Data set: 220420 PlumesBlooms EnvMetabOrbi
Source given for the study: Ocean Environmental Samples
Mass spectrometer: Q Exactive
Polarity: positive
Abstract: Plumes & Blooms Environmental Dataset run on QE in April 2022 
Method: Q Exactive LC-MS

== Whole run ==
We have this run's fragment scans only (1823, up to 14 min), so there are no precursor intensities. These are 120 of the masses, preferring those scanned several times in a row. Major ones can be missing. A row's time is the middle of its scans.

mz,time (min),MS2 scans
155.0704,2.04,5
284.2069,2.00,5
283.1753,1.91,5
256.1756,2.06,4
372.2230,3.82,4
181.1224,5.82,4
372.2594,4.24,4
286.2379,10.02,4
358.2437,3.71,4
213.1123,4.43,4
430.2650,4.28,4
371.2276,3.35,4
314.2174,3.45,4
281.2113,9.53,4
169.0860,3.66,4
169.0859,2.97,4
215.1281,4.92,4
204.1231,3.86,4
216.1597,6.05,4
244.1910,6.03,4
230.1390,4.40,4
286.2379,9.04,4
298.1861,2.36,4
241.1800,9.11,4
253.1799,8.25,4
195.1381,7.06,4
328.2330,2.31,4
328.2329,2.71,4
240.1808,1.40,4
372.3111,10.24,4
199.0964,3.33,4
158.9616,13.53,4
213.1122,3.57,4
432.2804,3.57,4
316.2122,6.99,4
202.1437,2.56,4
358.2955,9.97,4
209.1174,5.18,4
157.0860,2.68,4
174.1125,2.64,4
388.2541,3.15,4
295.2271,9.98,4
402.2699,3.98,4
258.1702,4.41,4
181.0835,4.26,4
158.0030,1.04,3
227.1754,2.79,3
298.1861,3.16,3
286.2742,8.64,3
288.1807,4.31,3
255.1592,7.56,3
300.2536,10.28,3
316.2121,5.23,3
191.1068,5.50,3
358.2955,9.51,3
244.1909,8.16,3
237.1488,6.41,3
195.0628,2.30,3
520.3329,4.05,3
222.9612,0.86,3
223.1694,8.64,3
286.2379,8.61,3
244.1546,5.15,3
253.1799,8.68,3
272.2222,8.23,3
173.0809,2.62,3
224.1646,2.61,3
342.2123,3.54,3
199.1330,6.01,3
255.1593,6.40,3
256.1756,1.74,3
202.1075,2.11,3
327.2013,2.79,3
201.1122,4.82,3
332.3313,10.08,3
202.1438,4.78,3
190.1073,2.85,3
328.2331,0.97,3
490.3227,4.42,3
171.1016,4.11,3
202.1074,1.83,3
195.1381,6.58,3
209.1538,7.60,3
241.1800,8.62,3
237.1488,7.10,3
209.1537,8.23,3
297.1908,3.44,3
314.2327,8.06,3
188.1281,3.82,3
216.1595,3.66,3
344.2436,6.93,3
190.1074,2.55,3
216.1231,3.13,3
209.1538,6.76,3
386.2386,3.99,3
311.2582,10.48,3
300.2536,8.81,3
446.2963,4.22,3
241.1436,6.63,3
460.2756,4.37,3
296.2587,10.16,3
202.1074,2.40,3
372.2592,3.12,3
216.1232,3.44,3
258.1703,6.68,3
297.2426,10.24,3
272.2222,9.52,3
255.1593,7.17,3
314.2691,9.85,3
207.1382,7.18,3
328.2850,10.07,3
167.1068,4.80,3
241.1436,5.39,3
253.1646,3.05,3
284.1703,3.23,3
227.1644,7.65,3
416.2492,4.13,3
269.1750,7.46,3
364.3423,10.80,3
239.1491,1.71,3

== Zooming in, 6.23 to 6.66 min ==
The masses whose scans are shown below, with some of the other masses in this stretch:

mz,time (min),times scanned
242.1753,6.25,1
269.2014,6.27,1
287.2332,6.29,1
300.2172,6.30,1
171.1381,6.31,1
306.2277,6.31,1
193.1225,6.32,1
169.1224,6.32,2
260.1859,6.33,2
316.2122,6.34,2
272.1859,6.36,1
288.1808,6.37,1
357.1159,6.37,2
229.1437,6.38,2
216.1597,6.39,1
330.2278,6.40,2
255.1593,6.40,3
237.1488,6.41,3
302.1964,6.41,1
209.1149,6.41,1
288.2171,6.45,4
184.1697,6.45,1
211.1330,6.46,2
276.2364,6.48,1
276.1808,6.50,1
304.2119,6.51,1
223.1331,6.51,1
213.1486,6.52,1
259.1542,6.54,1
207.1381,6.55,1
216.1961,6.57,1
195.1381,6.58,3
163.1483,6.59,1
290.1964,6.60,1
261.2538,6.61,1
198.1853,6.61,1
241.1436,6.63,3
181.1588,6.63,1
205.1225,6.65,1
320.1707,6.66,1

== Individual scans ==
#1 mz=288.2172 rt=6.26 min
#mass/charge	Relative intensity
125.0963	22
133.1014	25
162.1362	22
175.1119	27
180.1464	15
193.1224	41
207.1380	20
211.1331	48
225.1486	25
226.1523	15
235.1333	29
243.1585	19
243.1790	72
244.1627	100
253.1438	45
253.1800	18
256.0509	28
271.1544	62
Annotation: Ion formula probably C15H30NO4+. This scan alone may not settle the call.

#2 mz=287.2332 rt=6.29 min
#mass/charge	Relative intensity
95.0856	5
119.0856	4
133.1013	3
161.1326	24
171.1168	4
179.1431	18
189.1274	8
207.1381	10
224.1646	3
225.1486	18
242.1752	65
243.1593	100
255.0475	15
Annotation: Ion formula probably C15H31N2O3+. This spectrum alone may not be enough to confirm it. Much of the strong signal is not assigned to this ion.

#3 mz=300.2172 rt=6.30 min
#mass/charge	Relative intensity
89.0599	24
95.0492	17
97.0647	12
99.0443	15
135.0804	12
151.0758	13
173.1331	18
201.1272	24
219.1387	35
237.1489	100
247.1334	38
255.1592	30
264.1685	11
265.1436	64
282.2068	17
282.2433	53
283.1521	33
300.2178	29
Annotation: C16H30NO4+; most likely C16H26O4 as [M+NH4]+. No structure assigned. Estimated probability 0.84.
Annotated peaks:
  95.0492: C6H7O+
  97.0647: C6H9O+
  99.0443: C5H7O2+
  135.0804: C9H11O+
  151.0758: C9H11O2+
  173.1331: C13H17+
  201.1272: C14H17O+
  219.1387: C14H19O2+
  237.1489: C14H21O3+
  255.1592: C14H23O4+ (loss of C2H7N)
  282.2068: C16H28NO3+ (loss of H2O)
  300.2178: C16H30NO4+ precursor

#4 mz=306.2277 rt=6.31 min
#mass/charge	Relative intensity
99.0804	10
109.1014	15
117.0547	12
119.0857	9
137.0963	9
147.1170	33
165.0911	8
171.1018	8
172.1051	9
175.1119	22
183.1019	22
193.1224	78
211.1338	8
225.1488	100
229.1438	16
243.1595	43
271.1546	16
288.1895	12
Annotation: Ion formula probably C15H32NO5+. Estimated probability 0.54.
Annotated peaks:
  99.0804: C6H11O+
  109.1014: C8H13+
  117.0547: C5H9O3+ (loss of C10H23NO2)
  119.0857: C9H11+
  137.0963: C9H13O+
  147.1170: C11H15+
  165.0911: C10H13O2+
  175.1119: C12H15O+
  193.1224: C12H17O2+
  211.1338: C12H19O3+
  225.1488: C13H21O3+
  229.1438: C12H21O4+
  243.1595: C13H23O4+

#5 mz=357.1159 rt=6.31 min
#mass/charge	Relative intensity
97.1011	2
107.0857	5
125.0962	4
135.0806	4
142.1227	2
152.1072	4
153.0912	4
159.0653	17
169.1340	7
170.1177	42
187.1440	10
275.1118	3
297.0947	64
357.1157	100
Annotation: Ion formula probably C14H22NaO9+. Estimated probability 0.54.
Annotated peaks:
  107.0857: C8H11+
  125.0962: C8H13O+
  135.0806: C9H11O+
  153.0912: C9H13O2+
  159.0653: C7H11O4+ (loss of C7H11NaO5)
  297.0947: C12H18NaO7+ (loss of C2H4O2)
  357.1157: C14H22NaO9+ precursor

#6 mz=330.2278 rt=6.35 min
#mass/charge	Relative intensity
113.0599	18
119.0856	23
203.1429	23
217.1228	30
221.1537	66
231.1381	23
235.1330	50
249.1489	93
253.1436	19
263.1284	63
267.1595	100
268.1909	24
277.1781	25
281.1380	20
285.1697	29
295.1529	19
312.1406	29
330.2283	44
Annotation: Ion formula probably C17H32NO5+. Estimated probability 0.89.
Annotated peaks:
  113.0599: C6H9O2+
  119.0856: C9H11+
  203.1429: C14H19O+
  217.1228: C14H17O2+
  221.1537: C14H21O2+
  231.1381: C15H19O2+
  235.1330: C14H19O3+
  249.1489: C15H21O3+
  253.1436: C14H21O4+
  267.1595: C15H23O4+
  268.1909: C15H26NO3+ (loss of C2H6O2)
  285.1697: C15H25O5+ (loss of C2H7N)
  330.2283: C17H32NO5+ precursor

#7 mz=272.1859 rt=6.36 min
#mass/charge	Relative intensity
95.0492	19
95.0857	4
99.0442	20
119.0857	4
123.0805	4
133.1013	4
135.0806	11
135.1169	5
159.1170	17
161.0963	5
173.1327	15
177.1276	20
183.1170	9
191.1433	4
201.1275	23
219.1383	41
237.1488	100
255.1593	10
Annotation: C14H26NO4+; most likely C14H22O4 as [M+NH4]+. No structure assigned. Estimated probability 0.96.
Annotated peaks:
  95.0492: C6H7O+ (loss of C8H19NO3)
  95.0857: C7H11+ (loss of C7H15NO4)
  99.0442: C5H7O2+ (loss of C9H19NO2)
  135.0806: C9H11O+
  135.1169: C10H15+ (loss of C4H11NO4)
  159.1170: C12H15+
  161.0963: C11H13O+
  173.1327: C13H17+
  177.1276: C12H17O+
  183.1170: C14H15+
  201.1275: C14H17O+
  219.1383: C14H19O2+ (loss of 2 H2O + NH3)
  237.1488: C14H21O3+ (loss of H2O + NH3)
  255.1593: C14H23O4+ (loss of NH3)

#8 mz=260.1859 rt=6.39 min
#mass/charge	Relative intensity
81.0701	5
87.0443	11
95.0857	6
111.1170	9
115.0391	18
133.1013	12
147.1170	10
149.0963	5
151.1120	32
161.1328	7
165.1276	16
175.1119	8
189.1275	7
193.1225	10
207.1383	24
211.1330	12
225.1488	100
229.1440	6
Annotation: The ion is C13H26NO4+. Estimated probability 1.00.
Annotated peaks:
  81.0701: C6H9+ (loss of C7H17NO4)
  87.0443: C4H7O2+ (loss of C9H19NO2)
  95.0857: C7H11+ (loss of C6H15NO4)
  111.1170: C8H15+ (loss of C5H11NO4)
  115.0391: C5H7O3+ (loss of C8H19NO)
  147.1170: C11H15+
  149.0963: C10H13O+
  151.1120: C10H15O+
  161.1328: C12H17+
  165.1276: C11H17O+
  175.1119: C12H15O+
  189.1275: C13H17O+
  193.1225: C12H17O2+
  207.1383: C13H19O2+ (loss of 2 H2O + NH3)
  211.1330: C12H19O3+
  225.1488: C13H21O3+ (loss of H2O + NH3)
  229.1440: C12H21O4+ (loss of CH5N)

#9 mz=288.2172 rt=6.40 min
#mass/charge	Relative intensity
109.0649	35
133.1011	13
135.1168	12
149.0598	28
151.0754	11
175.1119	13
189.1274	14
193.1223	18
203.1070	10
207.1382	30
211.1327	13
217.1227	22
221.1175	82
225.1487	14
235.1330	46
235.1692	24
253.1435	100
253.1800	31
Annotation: C15H30NO4+; most likely C15H26O4 as [M+NH4]+. No structure assigned. Much of the strong signal is not assigned to this ion.

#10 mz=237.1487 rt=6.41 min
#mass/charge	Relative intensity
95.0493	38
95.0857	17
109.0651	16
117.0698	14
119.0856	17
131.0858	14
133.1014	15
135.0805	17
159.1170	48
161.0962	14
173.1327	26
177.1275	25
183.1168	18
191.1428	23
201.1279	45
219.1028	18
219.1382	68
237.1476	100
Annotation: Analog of Damsin (C=C1C(=O)OC2C1CCC(C)C1CCC(=O)C12C); mass difference -12.0000, -C. Ion C14H21O3+, neutral C14H20O3. Treat the relationship as a lead only.
Annotated peaks:
  95.0857: C7H11+ (loss of C7H10O3)
  109.0651: C7H9O+ (loss of C7H12O2)
  117.0698: C9H9+ (loss of C5H12O3)
  119.0856: C9H11+ (loss of C5H10O3)
  131.0858: C10H11+ (loss of C4H10O3)
  135.0805: C9H11O+ (loss of C5H10O2)
  159.1170: C12H15+ (loss of C2H6O3)
  161.0962: C11H13O+ (loss of C3H8O2)
  173.1327: C13H17+ (loss of CH2O2 + H2O)
  177.1275: C12H17O+ (loss of C2H4O2)
  183.1168: C14H15+ (loss of 3 H2O)
  191.1428: C13H19O+ (loss of CH2O2)
  201.1279: C14H17O+ (loss of 2 H2O)
  219.1382: C14H19O2+ (loss of H2O)
  237.1476: C14H21O3+ precursor

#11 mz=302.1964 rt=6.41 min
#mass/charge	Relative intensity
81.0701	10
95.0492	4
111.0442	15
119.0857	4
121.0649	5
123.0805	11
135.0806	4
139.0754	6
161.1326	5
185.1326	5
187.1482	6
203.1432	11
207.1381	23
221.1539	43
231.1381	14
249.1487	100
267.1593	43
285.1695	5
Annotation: C15H28NO5+; most likely C15H24O5 as [M+NH4]+. No structure assigned. Estimated probability 0.98.
Annotated peaks:
  81.0701: C6H9+
  95.0492: C6H7O+
  111.0442: C6H7O2+ (loss of C9H21NO3)
  119.0857: C9H11+
  121.0649: C8H9O+
  123.0805: C8H11O+ (loss of C7H17NO4)
  135.0806: C9H11O+
  139.0754: C8H11O2+ (loss of C7H17NO3)
  161.1326: C12H17+
  185.1326: C14H17+
  187.1482: C14H19+
  203.1432: C14H19O+
  207.1381: C13H19O2+
  221.1539: C14H21O2+
  231.1381: C15H19O2+
  249.1487: C15H21O3+ (loss of 2 H2O + NH3)
  267.1593: C15H23O4+ (loss of H2O + NH3)
  285.1695: C15H25O5+ (loss of NH3)

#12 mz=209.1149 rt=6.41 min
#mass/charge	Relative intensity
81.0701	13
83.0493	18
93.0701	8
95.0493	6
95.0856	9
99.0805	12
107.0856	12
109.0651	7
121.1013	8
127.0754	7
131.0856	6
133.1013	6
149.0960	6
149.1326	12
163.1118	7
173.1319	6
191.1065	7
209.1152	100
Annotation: Ion formula probably C10H18NaO3+. This spectrum alone may not be enough to confirm it. Estimated probability 0.72.
Annotated peaks:
  81.0701: C6H9+ (loss of C4H9NaO3)
  83.0493: C5H7O+ (loss of C5H11NaO2)
  93.0701: C7H9+
  95.0493: C6H7O+
  95.0856: C7H11+ (loss of C3H7NaO3)
  99.0805: C6H11O+ (loss of C4H7NaO2)
  107.0856: C8H11+
  109.0651: C7H9O+
  127.0754: C7H11O2+ (loss of C3H7NaO)
  131.0856: C10H11+
  149.0960: C10H13O+
  209.1152: C10H18NaO3+ precursor

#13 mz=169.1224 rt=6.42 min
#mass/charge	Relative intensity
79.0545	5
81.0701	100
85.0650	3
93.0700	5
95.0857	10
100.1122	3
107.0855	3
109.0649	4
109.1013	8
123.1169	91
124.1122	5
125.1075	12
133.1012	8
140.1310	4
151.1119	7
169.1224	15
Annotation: C10H17O2+; most likely C10H16O2 as [M+H]+. No structure assigned. Estimated probability 0.79.
Annotated peaks:
  79.0545: C6H7+ (loss of C4H10O2)
  81.0701: C6H9+ (loss of C4H8O2)
  93.0700: C7H9+ (loss of C3H8O2)
  95.0857: C7H11+ (loss of C3H6O2)
  109.0649: C7H9O+ (loss of C3H8O)
  109.1013: C8H13+ (loss of C2H4O2)
  123.1169: C9H15+ (loss of CH2O2)
  151.1119: C10H15O+ (loss of H2O)
  169.1224: C10H17O2+ precursor
Possible structures for C10H16O2 [M+H]+ (probability):
  5% Chrysanthemic acid, CC(C)=CC1C(C(=O)O)C1(C)C
  5% CC1COC(=O)C2C(C)CCC12
  90% not listed

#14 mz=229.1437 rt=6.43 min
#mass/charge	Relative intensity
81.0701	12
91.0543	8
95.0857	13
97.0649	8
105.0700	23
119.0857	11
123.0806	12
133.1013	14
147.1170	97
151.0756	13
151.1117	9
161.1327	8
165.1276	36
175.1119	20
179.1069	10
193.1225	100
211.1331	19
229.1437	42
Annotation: Tentatively the lipid FA 12:2;O2 (C12H20O4, [M+H]+). Estimated probability 0.53.
Annotated peaks:
  81.0701: C6H9+ (loss of C6H12O4)
  91.0543: C7H7+
  95.0857: C7H11+ (loss of C5H10O4)
  97.0649: C6H9O+ (loss of C6H12O3)
  105.0700: C8H9+
  119.0857: C9H11+
  123.0806: C8H11O+ (loss of C4H10O3)
  147.1170: C11H15+
  151.0756: C9H11O2+
  151.1117: C10H15O+ (loss of C2H6O3)
  165.1276: C11H17O+ (loss of CH2O2 + H2O)
  175.1119: C12H15O+ (loss of 3 H2O)
  179.1069: C11H15O2+
  193.1225: C12H17O2+ (loss of 2 H2O)
  211.1331: C12H19O3+ (loss of H2O)
  229.1437: C12H21O4+ precursor

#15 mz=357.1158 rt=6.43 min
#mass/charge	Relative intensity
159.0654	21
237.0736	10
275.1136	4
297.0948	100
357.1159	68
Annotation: C14H22NaO9+; most likely C14H22O9 as [M+Na]+. No structure assigned. Estimated probability 1.00.
Annotated peaks:
  159.0654: C7H11O4+ (loss of C7H11NaO5)
  237.0736: C10H14NaO5+ (loss of C4H8O4)
  275.1136: C12H19O7+ (loss of C2H3NaO2)
  297.0948: C12H18NaO7+ (loss of C2H4O2)
  357.1159: C14H22NaO9+ precursor
Possible structures for C14H22O9 [M+Na]+ (probability):
  43% [2-acetyloxy-3-(2,3-diacetyloxypropoxy)propyl] acetate, CC(=O)OCC(COCC(COC(C)=O)OC(C)=O)OC(C)=O
  13% CC(=O)OCC(COC(C)=O)OCC(COC(C)=O)OC(C)=O
  9% CC(=O)OCC(COC(C)=O)OC(COC(C)=O)COC(C)=O
  35% not listed

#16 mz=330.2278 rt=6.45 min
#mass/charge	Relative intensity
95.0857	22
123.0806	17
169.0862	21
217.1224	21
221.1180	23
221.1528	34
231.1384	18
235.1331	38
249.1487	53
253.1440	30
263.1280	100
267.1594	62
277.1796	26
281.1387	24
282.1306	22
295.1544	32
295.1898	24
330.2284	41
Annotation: C17H32NO5+; most likely C17H28O5 as [M+NH4]+. No structure assigned. Estimated probability 0.77.
Annotated peaks:
  95.0857: C7H11+
  123.0806: C8H11O+
  169.0862: C9H13O3+ (loss of C8H19NO2)
  217.1224: C14H17O2+
  221.1528: C14H21O2+
  231.1384: C15H19O2+
  235.1331: C14H19O3+
  249.1487: C15H21O3+
  253.1440: C14H21O4+
  267.1594: C15H23O4+
  277.1796: C17H25O3+ (loss of 2 H2O + NH3)
  295.1898: C17H27O4+ (loss of H2O + NH3)
  330.2284: C17H32NO5+ precursor

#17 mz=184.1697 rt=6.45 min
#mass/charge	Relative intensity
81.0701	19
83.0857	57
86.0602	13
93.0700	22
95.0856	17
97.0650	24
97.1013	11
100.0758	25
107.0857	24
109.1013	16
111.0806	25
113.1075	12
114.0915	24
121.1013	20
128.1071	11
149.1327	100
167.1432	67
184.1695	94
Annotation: The ion is C11H22NO+. Estimated probability 1.00.
Annotated peaks:
  81.0701: C6H9+ (loss of C5H13NO)
  83.0857: C6H11+ (loss of C5H11NO)
  86.0602: C4H8NO+ (loss of C7H14)
  93.0700: C7H9+
  95.0856: C7H11+ (loss of C4H11NO)
  97.0650: C6H9O+ (loss of C5H13N)
  97.1013: C7H13+ (loss of C4H9NO)
  100.0758: C5H10NO+ (loss of C6H12)
  107.0857: C8H11+
  109.1013: C8H13+ (loss of C3H9NO)
  111.0806: C7H11O+ (loss of C4H11N)
  114.0915: C6H12NO+ (loss of C5H10)
  128.1071: C7H14NO+ (loss of C4H8)
  149.1327: C11H17+ (loss of H2O + NH3)
  167.1432: C11H19O+ (loss of NH3)
  184.1695: C11H22NO+ precursor
Possible structures for C11H23NO2 [M+H-H2O]+ (probability):
  5% 3-hydroxyundecanamide, CCCCCCCCC(O)CC(N)=O
  95% not listed

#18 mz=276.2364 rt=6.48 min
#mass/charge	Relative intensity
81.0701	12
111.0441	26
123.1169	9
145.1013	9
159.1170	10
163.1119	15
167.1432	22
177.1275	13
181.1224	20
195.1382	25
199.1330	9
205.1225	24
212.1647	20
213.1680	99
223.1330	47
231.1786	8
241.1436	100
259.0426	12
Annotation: No confident match or formula.

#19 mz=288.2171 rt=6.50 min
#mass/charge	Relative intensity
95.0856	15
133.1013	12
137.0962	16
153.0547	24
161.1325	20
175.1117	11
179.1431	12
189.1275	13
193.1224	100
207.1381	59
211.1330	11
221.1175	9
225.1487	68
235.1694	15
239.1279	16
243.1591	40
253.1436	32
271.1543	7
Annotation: C15H30NO4+; most likely C15H26O4 as [M+NH4]+. No structure assigned. Estimated probability 0.93.
Annotated peaks:
  95.0856: C7H11+ (loss of C8H19NO4)
  137.0962: C9H13O+
  153.0547: C8H9O3+
  161.1325: C12H17+
  175.1117: C12H15O+
  179.1431: C12H19O+
  189.1275: C13H17O+
  193.1224: C12H17O2+
  207.1381: C13H19O2+
  211.1330: C12H19O3+
  225.1487: C13H21O3+
  235.1694: C15H23O2+ (loss of 2 H2O + NH3)
  243.1591: C13H23O4+ (loss of C2H7N)

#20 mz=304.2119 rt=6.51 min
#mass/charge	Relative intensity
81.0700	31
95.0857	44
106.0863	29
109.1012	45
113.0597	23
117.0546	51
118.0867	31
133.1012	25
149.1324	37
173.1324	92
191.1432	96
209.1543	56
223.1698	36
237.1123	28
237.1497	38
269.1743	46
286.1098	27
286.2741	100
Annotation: Ion formula probably C15H30NO5+. Estimated probability 0.80.
Annotated peaks:
  81.0700: C6H9+
  95.0857: C7H11+
  106.0863: C4H12NO2+ (loss of C11H18O3)
  109.1012: C8H13+ (loss of C7H17NO5)
  113.0597: C6H9O2+ (loss of C9H21NO3)
  117.0546: C5H9O3+ (loss of C10H21NO2)
  118.0867: C5H12NO2+ (loss of C10H18O3)
  149.1324: C11H17+
  173.1324: C13H17+
  191.1432: C13H19O+
  209.1543: C13H21O2+
  223.1698: C14H23O2+
  237.1497: C14H21O3+
  269.1743: C15H25O4+ (loss of H2O + NH3)

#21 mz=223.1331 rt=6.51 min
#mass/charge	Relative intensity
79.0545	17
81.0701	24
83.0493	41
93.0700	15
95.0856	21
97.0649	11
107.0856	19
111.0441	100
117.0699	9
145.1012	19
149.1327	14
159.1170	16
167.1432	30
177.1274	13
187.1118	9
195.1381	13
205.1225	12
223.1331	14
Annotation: The ion is C13H19O3+. Estimated probability 1.00.
Annotated peaks:
  79.0545: C6H7+ (loss of C7H12O3)
  81.0701: C6H9+ (loss of C7H10O3)
  83.0493: C5H7O+ (loss of C8H12O2)
  93.0700: C7H9+ (loss of C6H10O3)
  95.0856: C7H11+ (loss of C6H8O3)
  97.0649: C6H9O+ (loss of C7H10O2)
  107.0856: C8H11+ (loss of C5H8O3)
  111.0441: C6H7O2+ (loss of C7H12O)
  117.0699: C9H9+ (loss of C4H10O3)
  145.1012: C11H13+ (loss of C2H6O3)
  149.1327: C11H17+ (loss of C2H2O3)
  159.1170: C12H15+ (loss of CH2O2 + H2O)
  167.1432: C11H19O+ (loss of C2O2)
  177.1274: C12H17O+ (loss of CH2O2)
  187.1118: C13H15O+ (loss of 2 H2O)
  195.1381: C12H19O2+ (loss of CO)
  205.1225: C13H17O2+ (loss of H2O)
  223.1331: C13H19O3+ precursor

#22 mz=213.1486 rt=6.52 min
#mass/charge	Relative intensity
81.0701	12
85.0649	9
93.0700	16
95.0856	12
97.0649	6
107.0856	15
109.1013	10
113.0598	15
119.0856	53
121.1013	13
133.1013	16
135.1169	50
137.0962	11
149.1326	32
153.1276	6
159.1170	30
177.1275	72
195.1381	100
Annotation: C12H21O3+; most likely C12H20O3 as [M+H]+. No structure assigned. Estimated probability 0.88.
Annotated peaks:
  81.0701: C6H9+ (loss of C6H12O3)
  85.0649: C5H9O+ (loss of C7H12O2)
  93.0700: C7H9+ (loss of C5H12O3)
  95.0856: C7H11+ (loss of C5H10O3)
  97.0649: C6H9O+ (loss of C6H12O2)
  107.0856: C8H11+ (loss of C4H10O3)
  109.1013: C8H13+ (loss of C4H8O3)
  113.0598: C6H9O2+ (loss of C6H12O)
  119.0856: C9H11+
  135.1169: C10H15+ (loss of C2H6O3)
  137.0962: C9H13O+ (loss of C3H8O2)
  149.1326: C11H17+ (loss of CH2O2 + H2O)
  153.1276: C10H17O+ (loss of C2H4O2)
  159.1170: C12H15+ (loss of 3 H2O)
  177.1275: C12H17O+ (loss of 2 H2O)
  195.1381: C12H19O2+ (loss of H2O)

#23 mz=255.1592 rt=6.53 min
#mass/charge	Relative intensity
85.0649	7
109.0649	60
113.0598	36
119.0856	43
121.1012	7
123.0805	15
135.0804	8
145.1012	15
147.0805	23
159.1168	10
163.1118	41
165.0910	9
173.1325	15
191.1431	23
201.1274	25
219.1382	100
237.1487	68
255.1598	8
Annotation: C14H23O4+; most likely C14H22O4 as [M+H]+. No structure assigned. Estimated probability 0.83.
Annotated peaks:
  85.0649: C5H9O+ (loss of C9H14O3)
  109.0649: C7H9O+ (loss of C7H14O3)
  113.0598: C6H9O2+ (loss of C8H14O2)
  119.0856: C9H11+ (loss of C5H12O4)
  123.0805: C8H11O+ (loss of C6H12O3)
  135.0804: C9H11O+ (loss of C5H12O3)
  145.1012: C11H13+
  159.1168: C12H15+
  163.1118: C11H15O+ (loss of C3H8O3)
  165.0910: C10H13O2+ (loss of C4H10O2)
  173.1325: C13H17+
  191.1431: C13H19O+ (loss of CH2O2 + H2O)
  201.1274: C14H17O+ (loss of 3 H2O)
  219.1382: C14H19O2+ (loss of 2 H2O)
  237.1487: C14H21O3+ (loss of H2O)
  255.1598: C14H23O4+ precursor
Possible structures for C14H22O4 [M+H]+ (probability):
  10% tetradecane-3,6,9,12-tetrone, CCC(=O)CCC(=O)CCC(=O)CCC(=O)CC
  90% not listed

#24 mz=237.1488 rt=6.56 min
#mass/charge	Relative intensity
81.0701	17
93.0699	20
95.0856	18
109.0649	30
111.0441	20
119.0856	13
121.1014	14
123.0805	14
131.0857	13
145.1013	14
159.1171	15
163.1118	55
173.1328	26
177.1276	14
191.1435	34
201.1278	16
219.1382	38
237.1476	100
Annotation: Elutes with scan 23, and together they fit one molecule, C14H22O4, as [M+H]+ there and [M+H-H2O]+ here. The ion is then C14H21O3+.
Annotated peaks:
  81.0701: C6H9+ (loss of C8H12O3)
  93.0699: C7H9+ (loss of C7H12O3)
  95.0856: C7H11+ (loss of C7H10O3)
  109.0649: C7H9O+ (loss of C7H12O2)
  111.0441: C6H7O2+ (loss of C8H14O)
  119.0856: C9H11+ (loss of C5H10O3)
  123.0805: C8H11O+ (loss of C6H10O2)
  131.0857: C10H11+ (loss of C4H10O3)
  145.1013: C11H13+ (loss of C3H8O3)
  159.1171: C12H15+ (loss of C2H6O3)
  163.1118: C11H15O+ (loss of C3H6O2)
  173.1328: C13H17+ (loss of CH2O2 + H2O)
  177.1276: C12H17O+ (loss of C2H4O2)
  191.1435: C13H19O+ (loss of CH2O2)
  201.1278: C14H17O+ (loss of 2 H2O)
  219.1382: C14H19O2+ (loss of H2O)
  237.1476: C14H21O3+ precursor

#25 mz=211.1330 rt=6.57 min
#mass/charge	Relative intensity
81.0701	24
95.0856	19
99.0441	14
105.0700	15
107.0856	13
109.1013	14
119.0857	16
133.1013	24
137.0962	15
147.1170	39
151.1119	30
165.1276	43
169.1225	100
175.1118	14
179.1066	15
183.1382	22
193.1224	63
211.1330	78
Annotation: The ion is C12H19O3+. Estimated probability 1.00.
Annotated peaks:
  81.0701: C6H9+ (loss of C6H10O3)
  95.0856: C7H11+ (loss of C5H8O3)
  99.0441: C5H7O2+ (loss of C7H12O)
  105.0700: C8H9+ (loss of C4H10O3)
  107.0856: C8H11+ (loss of C4H8O3)
  109.1013: C8H13+ (loss of C4H6O3)
  119.0857: C9H11+ (loss of C3H8O3)
  137.0962: C9H13O+ (loss of C3H6O2)
  147.1170: C11H15+ (loss of CH2O2 + H2O)
  151.1119: C10H15O+ (loss of C2H4O2)
  165.1276: C11H17O+ (loss of CH2O2)
  169.1225: C10H17O2+ (loss of C2H2O)
  175.1118: C12H15O+ (loss of 2 H2O)
  179.1066: C11H15O2+ (loss of CH4O)
  183.1382: C11H19O2+ (loss of CO)
  193.1224: C12H17O2+ (loss of H2O)
  211.1330: C12H19O3+ precursor

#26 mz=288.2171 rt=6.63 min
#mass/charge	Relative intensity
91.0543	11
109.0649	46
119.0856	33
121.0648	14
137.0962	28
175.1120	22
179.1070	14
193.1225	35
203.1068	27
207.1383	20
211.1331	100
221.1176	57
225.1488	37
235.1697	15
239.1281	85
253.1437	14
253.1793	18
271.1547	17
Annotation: C15H30NO4+; most likely C15H26O4 as [M+NH4]+. No structure assigned. Estimated probability 0.88.
Annotated peaks:
  91.0543: C7H7+
  109.0649: C7H9O+
  119.0856: C9H11+
  121.0648: C8H9O+
  137.0962: C9H13O+
  175.1120: C12H15O+
  193.1225: C12H17O2+
  207.1383: C13H19O2+
  211.1331: C12H19O3+
  225.1488: C13H21O3+
  235.1697: C15H23O2+ (loss of 2 H2O + NH3)
  253.1793: C15H25O3+ (loss of H2O + NH3)

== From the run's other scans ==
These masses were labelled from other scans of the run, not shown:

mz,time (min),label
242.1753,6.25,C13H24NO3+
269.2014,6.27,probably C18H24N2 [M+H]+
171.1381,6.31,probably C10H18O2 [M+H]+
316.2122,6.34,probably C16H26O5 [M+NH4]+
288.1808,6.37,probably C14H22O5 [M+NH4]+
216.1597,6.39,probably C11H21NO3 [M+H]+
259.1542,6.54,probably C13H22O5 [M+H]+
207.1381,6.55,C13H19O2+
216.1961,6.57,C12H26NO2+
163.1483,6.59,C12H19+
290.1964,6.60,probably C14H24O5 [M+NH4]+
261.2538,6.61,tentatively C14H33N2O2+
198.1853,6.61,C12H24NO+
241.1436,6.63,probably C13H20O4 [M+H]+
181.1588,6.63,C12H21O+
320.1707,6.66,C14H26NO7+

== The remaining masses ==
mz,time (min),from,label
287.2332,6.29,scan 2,tentatively C15H31N2O3+ (the spectrum may be mixed)
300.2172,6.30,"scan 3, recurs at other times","probably C16H26O4 [M+NH4]+ (perhaps background, or a peak's tail)"
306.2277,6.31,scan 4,tentatively C15H32NO5+
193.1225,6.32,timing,probably [M+H-2H2O]+ of the molecule that gives 229.1437 (tentatively FA 12:2;O2)
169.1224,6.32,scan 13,probably C10H16O2 [M+H]+
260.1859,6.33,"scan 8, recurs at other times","C13H26NO4+ (perhaps background, or a peak's tail)"
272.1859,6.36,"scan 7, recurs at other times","probably C14H22O4 [M+NH4]+ (perhaps background, or a peak's tail)"
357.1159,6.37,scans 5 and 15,probably C14H22O9 [M+Na]+
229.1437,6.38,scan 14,"tentatively FA 12:2;O2, C12H20O4 [M+H]+"
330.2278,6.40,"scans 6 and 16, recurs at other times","probably C17H28O5 [M+NH4]+ (perhaps background, or a peak's tail)"
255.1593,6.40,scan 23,probably C14H22O4 [M+H]+
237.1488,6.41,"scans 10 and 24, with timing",probably [M+H-H2O]+ of the molecule that gives 255.1593 (C14H22O4)
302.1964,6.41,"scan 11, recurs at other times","probably C15H24O5 [M+NH4]+ (perhaps background, or a peak's tail)"
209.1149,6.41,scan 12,tentatively C10H18NaO3+
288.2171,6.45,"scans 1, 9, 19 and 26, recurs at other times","probably C15H26O4 [M+NH4]+ (the spectrum may be mixed) (perhaps background, or a peak's tail)"
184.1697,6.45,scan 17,C11H22NO+
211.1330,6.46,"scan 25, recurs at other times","C12H19O3+ (perhaps background, or a peak's tail)"
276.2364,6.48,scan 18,unlabelled
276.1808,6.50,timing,probably [M+NH4]+ of the molecule that gives 259.1542 (C13H22O5)
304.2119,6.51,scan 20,tentatively C15H30NO5+
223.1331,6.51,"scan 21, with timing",probably [M+H-2H2O]+ of the molecule that gives 259.1542 (C13H22O5)
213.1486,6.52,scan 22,probably C12H20O3 [M+H]+
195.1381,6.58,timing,probably [M+H-H2O]+ of the molecule that gives 213.1486 (C12H20O3)
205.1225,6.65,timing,probably [M+H-2H2O]+ of the molecule that gives 241.1436 (C13H20O4)

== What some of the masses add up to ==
- At 6.38 min, 2 masses probably come from one molecule, tentatively FA 12:2;O2 (C12H20O4): 229.1437 [M+H]+ and 193.1225 [M+H-2H2O]+.
- At 6.40 min, 2 masses probably come from one molecule, C14H22O4: 255.1593 [M+H]+ and 237.1488 [M+H-H2O]+.
- At 6.52 min, 2 masses probably come from one molecule, C12H20O3: 213.1486 [M+H]+ and 195.1381 [M+H-H2O]+.
- At 6.54 min, 3 masses probably come from one molecule, C13H22O5: 259.1542 [M+H]+, 276.1808 [M+NH4]+ and 223.1331 [M+H-2H2O]+.
- At 6.63 min, 2 masses probably come from one molecule, C13H20O4: 241.1436 [M+H]+ and 205.1225 [M+H-2H2O]+.